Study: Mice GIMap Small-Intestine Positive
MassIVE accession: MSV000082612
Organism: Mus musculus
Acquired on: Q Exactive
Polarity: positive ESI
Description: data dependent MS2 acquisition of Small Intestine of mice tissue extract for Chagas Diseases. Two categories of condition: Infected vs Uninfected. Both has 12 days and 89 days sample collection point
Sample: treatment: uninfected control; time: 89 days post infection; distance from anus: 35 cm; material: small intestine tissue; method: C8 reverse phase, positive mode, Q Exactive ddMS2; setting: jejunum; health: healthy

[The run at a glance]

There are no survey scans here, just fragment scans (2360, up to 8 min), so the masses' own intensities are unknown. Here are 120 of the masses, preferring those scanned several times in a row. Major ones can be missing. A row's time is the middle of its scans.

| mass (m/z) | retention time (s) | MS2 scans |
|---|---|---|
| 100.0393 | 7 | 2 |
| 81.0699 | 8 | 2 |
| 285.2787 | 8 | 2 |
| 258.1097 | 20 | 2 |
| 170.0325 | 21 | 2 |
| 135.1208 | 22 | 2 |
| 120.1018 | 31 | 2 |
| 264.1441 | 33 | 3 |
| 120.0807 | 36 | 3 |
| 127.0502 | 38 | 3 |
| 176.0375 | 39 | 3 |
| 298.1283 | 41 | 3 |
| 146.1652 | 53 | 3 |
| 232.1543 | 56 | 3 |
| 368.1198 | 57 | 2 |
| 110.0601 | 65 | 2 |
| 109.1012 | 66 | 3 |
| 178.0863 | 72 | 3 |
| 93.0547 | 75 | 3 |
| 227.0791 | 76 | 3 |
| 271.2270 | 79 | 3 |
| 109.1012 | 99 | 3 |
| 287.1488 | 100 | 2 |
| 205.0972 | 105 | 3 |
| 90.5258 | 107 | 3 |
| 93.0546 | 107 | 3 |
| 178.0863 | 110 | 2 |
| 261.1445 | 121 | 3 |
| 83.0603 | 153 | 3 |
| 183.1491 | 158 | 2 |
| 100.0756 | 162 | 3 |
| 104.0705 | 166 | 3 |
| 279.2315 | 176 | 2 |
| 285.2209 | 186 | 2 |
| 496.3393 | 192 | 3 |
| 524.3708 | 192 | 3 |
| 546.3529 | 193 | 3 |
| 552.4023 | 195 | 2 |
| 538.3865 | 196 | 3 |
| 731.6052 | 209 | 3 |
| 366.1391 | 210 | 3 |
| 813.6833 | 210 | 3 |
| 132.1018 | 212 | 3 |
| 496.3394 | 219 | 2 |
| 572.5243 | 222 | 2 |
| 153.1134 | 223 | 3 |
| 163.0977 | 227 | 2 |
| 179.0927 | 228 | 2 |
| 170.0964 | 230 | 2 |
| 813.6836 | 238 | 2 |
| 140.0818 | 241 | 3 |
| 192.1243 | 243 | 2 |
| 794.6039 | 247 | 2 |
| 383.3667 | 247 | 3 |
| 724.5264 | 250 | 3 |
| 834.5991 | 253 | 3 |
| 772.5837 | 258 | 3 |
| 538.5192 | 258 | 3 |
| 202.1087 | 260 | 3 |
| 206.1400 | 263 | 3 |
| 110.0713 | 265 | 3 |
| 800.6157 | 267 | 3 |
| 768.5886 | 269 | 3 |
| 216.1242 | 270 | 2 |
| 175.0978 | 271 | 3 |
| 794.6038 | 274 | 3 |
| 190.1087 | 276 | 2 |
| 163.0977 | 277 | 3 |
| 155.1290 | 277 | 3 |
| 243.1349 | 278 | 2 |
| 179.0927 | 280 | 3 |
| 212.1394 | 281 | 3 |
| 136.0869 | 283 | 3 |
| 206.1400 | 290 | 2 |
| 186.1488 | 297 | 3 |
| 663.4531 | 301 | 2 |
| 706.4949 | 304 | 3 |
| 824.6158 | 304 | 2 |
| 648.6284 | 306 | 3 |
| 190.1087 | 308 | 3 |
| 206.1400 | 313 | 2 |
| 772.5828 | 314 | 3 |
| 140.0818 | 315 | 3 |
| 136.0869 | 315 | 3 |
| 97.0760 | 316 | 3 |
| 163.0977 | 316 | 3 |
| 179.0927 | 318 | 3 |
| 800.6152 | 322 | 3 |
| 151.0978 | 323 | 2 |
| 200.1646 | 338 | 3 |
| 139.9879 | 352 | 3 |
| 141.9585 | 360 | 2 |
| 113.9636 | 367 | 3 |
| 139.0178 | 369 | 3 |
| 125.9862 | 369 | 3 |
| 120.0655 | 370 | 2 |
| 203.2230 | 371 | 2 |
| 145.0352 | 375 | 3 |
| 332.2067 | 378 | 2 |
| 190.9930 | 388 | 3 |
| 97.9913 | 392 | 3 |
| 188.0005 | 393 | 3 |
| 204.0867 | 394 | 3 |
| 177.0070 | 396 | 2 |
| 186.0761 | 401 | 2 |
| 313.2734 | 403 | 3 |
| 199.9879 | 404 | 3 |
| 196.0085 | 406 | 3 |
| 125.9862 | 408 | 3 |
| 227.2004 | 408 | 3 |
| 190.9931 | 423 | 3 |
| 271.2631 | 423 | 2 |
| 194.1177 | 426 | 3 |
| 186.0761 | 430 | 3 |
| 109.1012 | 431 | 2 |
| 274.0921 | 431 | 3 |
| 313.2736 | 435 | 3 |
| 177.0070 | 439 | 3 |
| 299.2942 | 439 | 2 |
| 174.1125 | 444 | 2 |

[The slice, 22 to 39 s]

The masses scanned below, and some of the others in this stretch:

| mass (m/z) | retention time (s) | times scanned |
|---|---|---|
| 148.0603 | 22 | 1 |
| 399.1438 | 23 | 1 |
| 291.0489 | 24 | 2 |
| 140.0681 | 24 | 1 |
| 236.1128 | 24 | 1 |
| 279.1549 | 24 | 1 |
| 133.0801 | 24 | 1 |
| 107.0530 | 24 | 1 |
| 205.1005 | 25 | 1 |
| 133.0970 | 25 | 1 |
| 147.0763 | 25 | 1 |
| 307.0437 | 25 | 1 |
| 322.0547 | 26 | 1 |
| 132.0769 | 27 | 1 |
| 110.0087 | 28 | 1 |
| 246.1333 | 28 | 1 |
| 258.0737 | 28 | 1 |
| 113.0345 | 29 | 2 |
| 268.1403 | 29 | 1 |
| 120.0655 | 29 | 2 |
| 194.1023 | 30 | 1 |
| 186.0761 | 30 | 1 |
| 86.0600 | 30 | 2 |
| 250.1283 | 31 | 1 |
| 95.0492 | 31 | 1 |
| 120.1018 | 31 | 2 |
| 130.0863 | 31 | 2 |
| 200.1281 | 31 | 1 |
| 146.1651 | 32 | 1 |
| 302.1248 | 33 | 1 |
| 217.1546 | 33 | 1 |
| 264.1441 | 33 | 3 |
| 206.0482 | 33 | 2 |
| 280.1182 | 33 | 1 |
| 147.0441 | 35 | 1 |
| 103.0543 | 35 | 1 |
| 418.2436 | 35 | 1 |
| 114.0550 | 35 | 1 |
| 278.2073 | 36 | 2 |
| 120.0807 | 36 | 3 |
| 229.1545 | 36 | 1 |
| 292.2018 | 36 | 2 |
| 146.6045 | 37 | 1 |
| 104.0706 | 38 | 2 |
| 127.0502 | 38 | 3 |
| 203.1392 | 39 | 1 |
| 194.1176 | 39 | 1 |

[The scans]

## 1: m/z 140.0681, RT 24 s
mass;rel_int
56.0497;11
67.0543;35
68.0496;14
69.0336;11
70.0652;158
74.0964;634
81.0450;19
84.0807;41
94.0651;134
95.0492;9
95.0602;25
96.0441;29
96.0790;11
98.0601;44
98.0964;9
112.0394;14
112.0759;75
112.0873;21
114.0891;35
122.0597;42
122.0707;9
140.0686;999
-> Best ion formula, uncertain: C5H11NNaO2+.

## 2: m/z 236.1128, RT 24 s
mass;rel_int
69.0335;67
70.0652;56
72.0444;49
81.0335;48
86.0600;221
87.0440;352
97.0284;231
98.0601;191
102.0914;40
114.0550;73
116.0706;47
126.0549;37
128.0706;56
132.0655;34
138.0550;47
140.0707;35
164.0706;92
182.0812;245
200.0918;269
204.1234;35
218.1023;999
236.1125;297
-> C9H18NO6+; most likely C9H17NO6 as [M+H]+. No structure assigned. Likely class: Carboxylic acids and derivatives.
Annotated peaks:
236.1125 = precursor
218.1023 = C9H16NO5+ (H2O lost)
200.0918 = C9H14NO4+ (2 H2O lost)
182.0812 = C9H12NO3+ (3 H2O lost)
164.0706 = C9H10NO2+
138.0550 = C7H8NO2+
128.0706 = C6H10NO2+
116.0706 = C5H10NO2+
114.0550 = C5H8NO2+
102.0914 = C5H12NO+
98.0601 = C5H8NO+
97.0284 = C5H5O2+
87.0440 = C4H7O2+
86.0600 = C4H8NO+
81.0335 = C5H5O+
72.0444 = C3H6NO+
70.0652 = C4H8N+
69.0335 = C4H5O+

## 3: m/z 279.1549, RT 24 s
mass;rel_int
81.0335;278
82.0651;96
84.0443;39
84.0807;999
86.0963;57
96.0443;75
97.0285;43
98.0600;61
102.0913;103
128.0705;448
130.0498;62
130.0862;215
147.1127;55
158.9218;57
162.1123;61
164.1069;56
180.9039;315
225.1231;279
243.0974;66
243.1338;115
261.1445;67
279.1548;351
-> C11H23N2O6+; most likely C11H22N2O6 as [M+H]+. No structure assigned. Likely class: Carboxylic acids and derivatives.
Ranked candidates for C11H22N2O6 [M+H]+:
NC(CCCCNCC(=O)C(O)C(O)CO)C(=O)O, p=0.40
NC(CCCCNCC1(O)OCC(O)C1O)C(=O)O, p=0.23
other, p=0.37
Annotated peaks:
279.1548 = precursor
261.1445 = C11H21N2O5+ (H2O lost)
243.1338 = C11H19N2O4+ (2 H2O lost)
225.1231 = C11H17N2O3+ (3 H2O lost)
164.1069 = C10H14NO+
162.1123 = C7H16NO3+
147.1127 = C6H15N2O2+
130.0862 = C6H12NO2+
130.0498 = C5H8NO3+
128.0705 = C6H10NO2+
102.0913 = C5H12NO+
98.0600 = C5H8NO+
97.0285 = C5H5O2+
96.0443 = C5H6NO+
86.0963 = C5H12N+
84.0807 = C5H10N+
82.0651 = C5H8N+
81.0335 = C5H5O+

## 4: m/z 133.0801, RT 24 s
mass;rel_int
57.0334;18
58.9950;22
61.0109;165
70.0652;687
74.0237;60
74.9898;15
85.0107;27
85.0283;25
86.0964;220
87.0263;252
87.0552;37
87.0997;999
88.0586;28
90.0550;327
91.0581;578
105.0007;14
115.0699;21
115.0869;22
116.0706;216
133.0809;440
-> Composition C4H10N3O2+; not identified further. What was isolated is the M+1 isotope of that ion.

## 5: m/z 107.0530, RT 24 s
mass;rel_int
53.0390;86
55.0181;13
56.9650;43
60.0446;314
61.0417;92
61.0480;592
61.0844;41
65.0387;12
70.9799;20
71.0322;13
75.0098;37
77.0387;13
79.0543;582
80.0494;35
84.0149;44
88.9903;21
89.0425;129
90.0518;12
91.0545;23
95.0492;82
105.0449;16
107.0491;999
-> Composition C3H8NO3+; not identified further. What was isolated is the M+1 isotope of that ion.

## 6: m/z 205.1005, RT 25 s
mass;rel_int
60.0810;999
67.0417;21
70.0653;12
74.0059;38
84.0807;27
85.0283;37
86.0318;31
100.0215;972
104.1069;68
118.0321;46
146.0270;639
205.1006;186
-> Best ion formula, uncertain: C8H17N2O2S+. Likely class: Carboxylic acids and derivatives.
Ranked candidates for C8H17N2O2S [M]+:
C[N+](C)(C)CC1NC(C(=O)O)CS1 (in silico), p=0.17
other, p=0.83
Annotated peaks:
205.1006 = precursor
146.0270 = C5H8NO2S+ (C3H9N lost)
118.0321 = C4H8NOS+ (C4H9NO lost)
104.1069 = C5H14NO+
100.0215 = C4H6NS+
60.0810 = C3H10N+

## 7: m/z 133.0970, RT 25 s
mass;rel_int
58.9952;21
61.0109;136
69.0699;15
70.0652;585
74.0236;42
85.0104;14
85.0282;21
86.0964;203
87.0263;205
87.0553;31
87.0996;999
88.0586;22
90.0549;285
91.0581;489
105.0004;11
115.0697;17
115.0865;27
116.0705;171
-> Composition C5H13N2O2+; not identified further. Some main peaks are unassigned, so the spectrum may be mixed.

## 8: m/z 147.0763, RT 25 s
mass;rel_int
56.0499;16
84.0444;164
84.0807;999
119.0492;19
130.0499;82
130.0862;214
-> Composition C5H11N2O3+; not identified further.

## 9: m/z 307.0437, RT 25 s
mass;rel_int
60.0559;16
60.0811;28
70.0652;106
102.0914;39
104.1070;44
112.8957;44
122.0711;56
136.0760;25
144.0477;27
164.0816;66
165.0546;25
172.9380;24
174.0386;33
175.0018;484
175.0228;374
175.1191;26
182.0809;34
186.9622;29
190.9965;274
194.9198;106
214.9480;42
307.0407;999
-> Mass differences fit C5H8O4 to 175.0018. Low-mass fragments fit 122.0711 C6H8N3+, 104.1070 C5H14NO+, 102.0914 C5H12NO+, 70.0652 C4H8N+, 60.0811 C3H10N+. Commonly read as 70.0652 (proline immonium), though other structures fit. Tentative formulas, best first: C8H12N4O7P+ 0.27. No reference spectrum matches.

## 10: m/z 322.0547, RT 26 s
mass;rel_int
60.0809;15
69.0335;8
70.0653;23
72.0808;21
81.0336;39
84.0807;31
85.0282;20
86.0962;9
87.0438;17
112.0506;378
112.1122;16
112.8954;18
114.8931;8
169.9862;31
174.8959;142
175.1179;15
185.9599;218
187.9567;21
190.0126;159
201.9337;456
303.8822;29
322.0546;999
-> Best ion formula, uncertain: C10H13KN5O5+. This ion alone may not settle the call.

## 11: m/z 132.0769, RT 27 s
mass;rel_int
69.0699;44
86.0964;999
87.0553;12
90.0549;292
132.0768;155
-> Composition C4H10N3O2+; not identified further. Some main peaks are unassigned, so the spectrum may be mixed.

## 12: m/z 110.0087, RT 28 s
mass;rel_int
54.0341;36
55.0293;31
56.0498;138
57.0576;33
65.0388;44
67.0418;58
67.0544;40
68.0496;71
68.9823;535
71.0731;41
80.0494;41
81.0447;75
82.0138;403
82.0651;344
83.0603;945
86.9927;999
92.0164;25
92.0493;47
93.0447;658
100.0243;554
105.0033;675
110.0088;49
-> Reads as magnesium adduct ion (MgC3H4NO2+).

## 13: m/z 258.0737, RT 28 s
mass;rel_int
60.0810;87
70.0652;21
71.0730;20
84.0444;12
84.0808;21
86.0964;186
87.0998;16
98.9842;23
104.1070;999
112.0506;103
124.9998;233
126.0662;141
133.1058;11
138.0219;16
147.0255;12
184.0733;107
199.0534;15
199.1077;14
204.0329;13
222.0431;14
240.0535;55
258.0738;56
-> Tentatively pantothenic acid, CC(C)(CO)C(O)C(=O)NCCC(=O)O (C9H17NO5, [M+K]+). This ion alone may not settle the call.
Annotated peaks:
258.0738 = precursor
124.9998 = C4H6KO2+
104.1070 = C5H14NO+
86.0964 = C5H12N+
60.0810 = C3H10N+

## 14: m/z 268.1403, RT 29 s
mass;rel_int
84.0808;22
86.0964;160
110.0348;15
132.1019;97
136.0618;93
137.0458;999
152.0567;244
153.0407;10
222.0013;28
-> C11H18N5O3+; most likely C11H17N5O3 as [M+H]+. No structure assigned. Likely class: Carboxylic acids and derivatives.
Annotated peaks:
152.0567 = C5H6N5O+
137.0458 = C5H5N4O+
136.0618 = C5H6N5+
132.1019 = C6H14NO2+
86.0964 = C5H12N+

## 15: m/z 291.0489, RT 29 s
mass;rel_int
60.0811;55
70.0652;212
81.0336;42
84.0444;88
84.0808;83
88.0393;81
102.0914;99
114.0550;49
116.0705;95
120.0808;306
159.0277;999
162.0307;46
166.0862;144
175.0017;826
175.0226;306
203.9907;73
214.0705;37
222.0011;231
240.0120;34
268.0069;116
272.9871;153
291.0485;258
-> Tentatively Deoxyinosine, O=c1[nH]cnc2c1ncn2C1CC(O)C(CO)O1 (C10H12N4O4, [M+K]+). This ion alone may not settle the call.
Annotated peaks:
291.0485 = precursor
166.0862 = C9H12NO2+
120.0808 = C8H10N+
116.0705 = C5H10NO2+
114.0550 = C5H8NO2+
88.0393 = C3H6NO2+
84.0808 = C5H10N+
84.0444 = C4H6NO+
81.0336 = C5H5O+
70.0652 = C4H8N+

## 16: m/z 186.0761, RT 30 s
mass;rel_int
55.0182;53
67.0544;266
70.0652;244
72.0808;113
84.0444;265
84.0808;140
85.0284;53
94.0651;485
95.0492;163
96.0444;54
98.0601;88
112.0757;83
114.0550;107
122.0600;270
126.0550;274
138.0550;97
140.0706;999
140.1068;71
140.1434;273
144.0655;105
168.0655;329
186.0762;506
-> C8H12NO4+; most likely C8H11NO4 as [M+H]+. No structure assigned. Likely class: Carboxylic acids and derivatives.
Ranked candidates for C8H11NO4 [M+H]+:
2-aminooct-4-ynedioic acid, NC(CC#CCCC(=O)O)C(=O)O, p=0.20
3-[(E)-2-carboxyethenyl]pyrrolidine-2-carboxylic acid, O=C(O)C=CC1CCNC1C(=O)O, p=0.04
2-amino-4-prop-1-ynylpentanedioic acid, CC#CC(CC(N)C(=O)O)C(=O)O, p=0.04
other, p=0.72
Annotated peaks:
186.0762 = precursor
168.0655 = C8H10NO3+ (H2O lost)
144.0655 = C6H10NO3+ (C2H2O lost)
140.0706 = C7H10NO2+ (CH2O2 lost)
138.0550 = C7H8NO2+ (CH4O2 lost)
126.0550 = C6H8NO2+ (C2H4O2 lost)
122.0600 = C7H8NO+ (CH2O2 + H2O lost)
114.0550 = C5H8NO2+ (C3H4O2 lost)
112.0757 = C6H10NO+ (C2H2O3 lost)
98.0601 = C5H8NO+ (C3H4O3 lost)
96.0444 = C5H6NO+ (C3H6O3 lost)
95.0492 = C6H7O+ (C2H5NO3 lost)
94.0651 = C6H8N+ (C2H4O4 lost)
85.0284 = C4H5O2+
84.0808 = C5H10N+
84.0444 = C4H6NO+
72.0808 = C4H10N+
70.0652 = C4H8N+
67.0544 = C5H7+
55.0182 = C3H3O+

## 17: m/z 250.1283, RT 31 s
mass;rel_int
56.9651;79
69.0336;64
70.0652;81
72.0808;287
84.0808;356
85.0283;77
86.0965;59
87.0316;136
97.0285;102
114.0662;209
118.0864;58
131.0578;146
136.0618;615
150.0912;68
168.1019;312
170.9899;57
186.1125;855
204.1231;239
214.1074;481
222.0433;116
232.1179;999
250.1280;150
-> C10H20NO6+; most likely C10H19NO6 as [M+H]+. No structure assigned. Likely class: Carboxylic acids and derivatives.
Ranked candidates for C10H19NO6 [M+H]+:
CC(C)C(NCC(=O)C(O)C(O)CO)C(=O)O, p=0.20
CC(C)C(NCC1(O)OCC(O)C1O)C(=O)O (in silico), p=0.06
other, p=0.74
Annotated peaks:
250.1280 = precursor
232.1179 = C10H18NO5+ (H2O lost)
214.1074 = C10H16NO4+ (2 H2O lost)
204.1231 = C9H18NO4+ (CH2O2 lost)
186.1125 = C9H16NO3+ (CH2O2 + H2O lost)
168.1019 = C9H14NO2+
150.0912 = C9H12NO+
118.0864 = C5H12NO2+
97.0285 = C5H5O2+
86.0965 = C5H12N+
85.0283 = C4H5O2+
84.0808 = C5H10N+
72.0808 = C4H10N+
70.0652 = C4H8N+
69.0336 = C4H5O+

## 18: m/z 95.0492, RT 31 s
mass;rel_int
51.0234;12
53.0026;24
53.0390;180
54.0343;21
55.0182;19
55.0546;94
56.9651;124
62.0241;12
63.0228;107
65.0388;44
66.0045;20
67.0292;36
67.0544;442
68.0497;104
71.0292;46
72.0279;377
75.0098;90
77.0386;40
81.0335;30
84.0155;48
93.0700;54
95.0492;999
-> Composition C6H7O+; not identified further. This scan alone may not settle the call.

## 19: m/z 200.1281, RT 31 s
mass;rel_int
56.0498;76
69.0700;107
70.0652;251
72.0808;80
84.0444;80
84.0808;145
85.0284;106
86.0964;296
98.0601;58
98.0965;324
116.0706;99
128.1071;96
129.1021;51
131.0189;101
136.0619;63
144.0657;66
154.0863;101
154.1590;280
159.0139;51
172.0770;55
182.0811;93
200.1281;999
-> Composition C10H18NO3+; not identified further.
Annotated peaks:
200.1281 = precursor
154.0863 = C8H12NO2+ (C2H6O lost)
144.0657 = C6H10NO3+ (C4H8 lost)
128.1071 = C7H14NO+ (C3H4O2 lost)
116.0706 = C5H10NO2+ (C5H8O lost)
98.0965 = C6H12N+
98.0601 = C5H8NO+
86.0964 = C5H12N+
85.0284 = C4H5O2+
84.0808 = C5H10N+
84.0444 = C4H6NO+
72.0808 = C4H10N+
70.0652 = C4H8N+
69.0700 = C5H9+
56.0498 = C3H6N+

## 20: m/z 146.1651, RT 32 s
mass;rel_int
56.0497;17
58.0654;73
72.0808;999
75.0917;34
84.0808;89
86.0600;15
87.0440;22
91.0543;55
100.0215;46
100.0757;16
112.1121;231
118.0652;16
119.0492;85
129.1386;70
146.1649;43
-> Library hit: spermidine; C7H19N3; [M+H]+; NCCCCNCCCN. Class: Organonitrogen compounds.
Annotated peaks:
146.1649 = precursor
129.1386 = C7H17N2+ (NH3 lost)
75.0917 = C3H11N2+ (C4H9N lost)
72.0808 = C4H10N+ (piece *CCCCN)
58.0654 = C3H8N+ (C4H12N2 lost)

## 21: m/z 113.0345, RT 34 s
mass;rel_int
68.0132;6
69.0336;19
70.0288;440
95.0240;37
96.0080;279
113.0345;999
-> Likely Uracil, O=c1cc[nH]c(=O)[nH]1 (C4H4N2O2, [M+H]+). Likely class: Diazines.
Ranked candidates for C4H4N2O2 [M+H]+:
Uracil, O=c1cc[nH]c(=O)[nH]1, p=0.80
other, p=0.20
Annotated peaks:
113.0345 = precursor
96.0080 = C4H2NO2+ (NH3 lost)
95.0240 = C4H3N2O+ (H2O lost)
70.0288 = C3H4NO+ (HNCO lost)

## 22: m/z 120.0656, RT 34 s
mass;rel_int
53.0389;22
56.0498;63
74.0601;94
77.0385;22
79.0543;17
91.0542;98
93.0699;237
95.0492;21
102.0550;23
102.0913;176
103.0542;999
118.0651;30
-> Composition C4H10NO3+; not identified further.

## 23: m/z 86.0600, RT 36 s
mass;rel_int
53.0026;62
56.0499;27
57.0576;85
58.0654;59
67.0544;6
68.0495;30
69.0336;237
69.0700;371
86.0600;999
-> C4H8NO+; most likely C4H7NO as [M+H]+. No structure assigned.

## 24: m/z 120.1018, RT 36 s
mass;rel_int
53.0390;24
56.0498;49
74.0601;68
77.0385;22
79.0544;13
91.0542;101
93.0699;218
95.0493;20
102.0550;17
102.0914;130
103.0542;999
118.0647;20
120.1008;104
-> Composition C5H14NO2+; not identified further. This scan alone may not settle the call.

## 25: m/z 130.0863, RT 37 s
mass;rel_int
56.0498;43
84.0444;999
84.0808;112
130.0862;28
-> Tentatively Pipecolic acid, O=C(O)C1CCCCN1 (C6H11NO2, [M+H]+). Likely class: Carboxylic acids and derivatives.
Ranked candidates for C6H11NO2 [M+H]+:
Pipecolic acid, O=C(O)C1CCCCN1, p=0.65
other, p=0.35
Annotated peaks:
130.0862 = precursor
84.0808 = C5H10N+ (CH2O2 lost)
84.0444 = C4H6NO+ (C2H6O lost)
56.0498 = C3H6N+ (C3H6O2 lost)

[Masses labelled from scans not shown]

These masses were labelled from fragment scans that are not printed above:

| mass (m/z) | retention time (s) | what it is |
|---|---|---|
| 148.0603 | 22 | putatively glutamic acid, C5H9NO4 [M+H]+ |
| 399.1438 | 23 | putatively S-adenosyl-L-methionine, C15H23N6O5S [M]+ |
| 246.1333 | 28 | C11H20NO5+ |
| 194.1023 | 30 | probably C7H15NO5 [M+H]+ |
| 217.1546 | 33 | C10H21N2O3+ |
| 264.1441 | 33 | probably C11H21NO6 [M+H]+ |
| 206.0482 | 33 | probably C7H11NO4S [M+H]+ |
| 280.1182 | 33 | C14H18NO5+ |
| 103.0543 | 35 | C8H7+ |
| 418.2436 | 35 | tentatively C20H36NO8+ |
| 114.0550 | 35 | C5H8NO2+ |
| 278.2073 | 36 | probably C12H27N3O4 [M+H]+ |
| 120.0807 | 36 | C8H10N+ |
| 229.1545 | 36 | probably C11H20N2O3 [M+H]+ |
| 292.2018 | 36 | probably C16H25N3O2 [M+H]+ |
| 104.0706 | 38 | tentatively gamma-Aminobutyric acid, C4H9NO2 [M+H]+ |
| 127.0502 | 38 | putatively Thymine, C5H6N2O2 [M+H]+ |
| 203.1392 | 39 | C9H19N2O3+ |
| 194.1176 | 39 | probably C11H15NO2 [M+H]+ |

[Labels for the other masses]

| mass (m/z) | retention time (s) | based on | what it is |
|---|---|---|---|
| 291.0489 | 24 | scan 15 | tentatively Deoxyinosine, C10H12N4O4 [M+K]+ |
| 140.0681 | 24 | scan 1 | tentatively C5H11NNaO2+ |
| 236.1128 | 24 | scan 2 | probably C9H17NO6 [M+H]+ |
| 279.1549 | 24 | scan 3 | probably C11H22N2O6 [M+H]+ |
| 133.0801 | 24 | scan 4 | perhaps an isotope peak of C4H10N3O2+ |
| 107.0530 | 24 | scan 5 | perhaps an isotope peak of C3H8NO3+ |
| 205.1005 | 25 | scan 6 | tentatively C8H17N2O2S+ |
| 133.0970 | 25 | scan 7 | probably C5H13N2O2+ (the spectrum may be mixed) |
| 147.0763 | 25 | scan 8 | probably C5H11N2O3+ |
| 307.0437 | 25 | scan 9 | unknown |
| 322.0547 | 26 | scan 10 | tentatively C10H13KN5O5+ |
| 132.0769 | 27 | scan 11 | probably C4H10N3O2+ (the spectrum may be mixed) |
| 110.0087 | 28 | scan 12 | probably a magnesium adduct ion |
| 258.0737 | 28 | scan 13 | tentatively pantothenic acid, C9H17NO5 [M+K]+ |
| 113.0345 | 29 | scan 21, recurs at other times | likely Uracil, C4H4N2O2 [M+H]+ (perhaps background, or a peak's tail) |
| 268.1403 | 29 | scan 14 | probably C11H17N5O3 [M+H]+ |
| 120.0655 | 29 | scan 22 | probably C4H10NO3+ |
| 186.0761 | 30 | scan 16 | probably C8H11NO4 [M+H]+ |
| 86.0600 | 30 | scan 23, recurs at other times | probably C4H7NO [M+H]+ (perhaps background, or a peak's tail) |
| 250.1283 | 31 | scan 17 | probably C10H19NO6 [M+H]+ |
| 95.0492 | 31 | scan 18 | probably C6H7O+ |
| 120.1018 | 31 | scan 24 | probably C5H14NO2+ |
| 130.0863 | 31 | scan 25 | tentatively Pipecolic acid, C6H11NO2 [M+H]+ |
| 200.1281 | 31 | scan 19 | C10H18NO3+ |
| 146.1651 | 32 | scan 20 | putatively spermidine, C7H19N3 [M+H]+ |
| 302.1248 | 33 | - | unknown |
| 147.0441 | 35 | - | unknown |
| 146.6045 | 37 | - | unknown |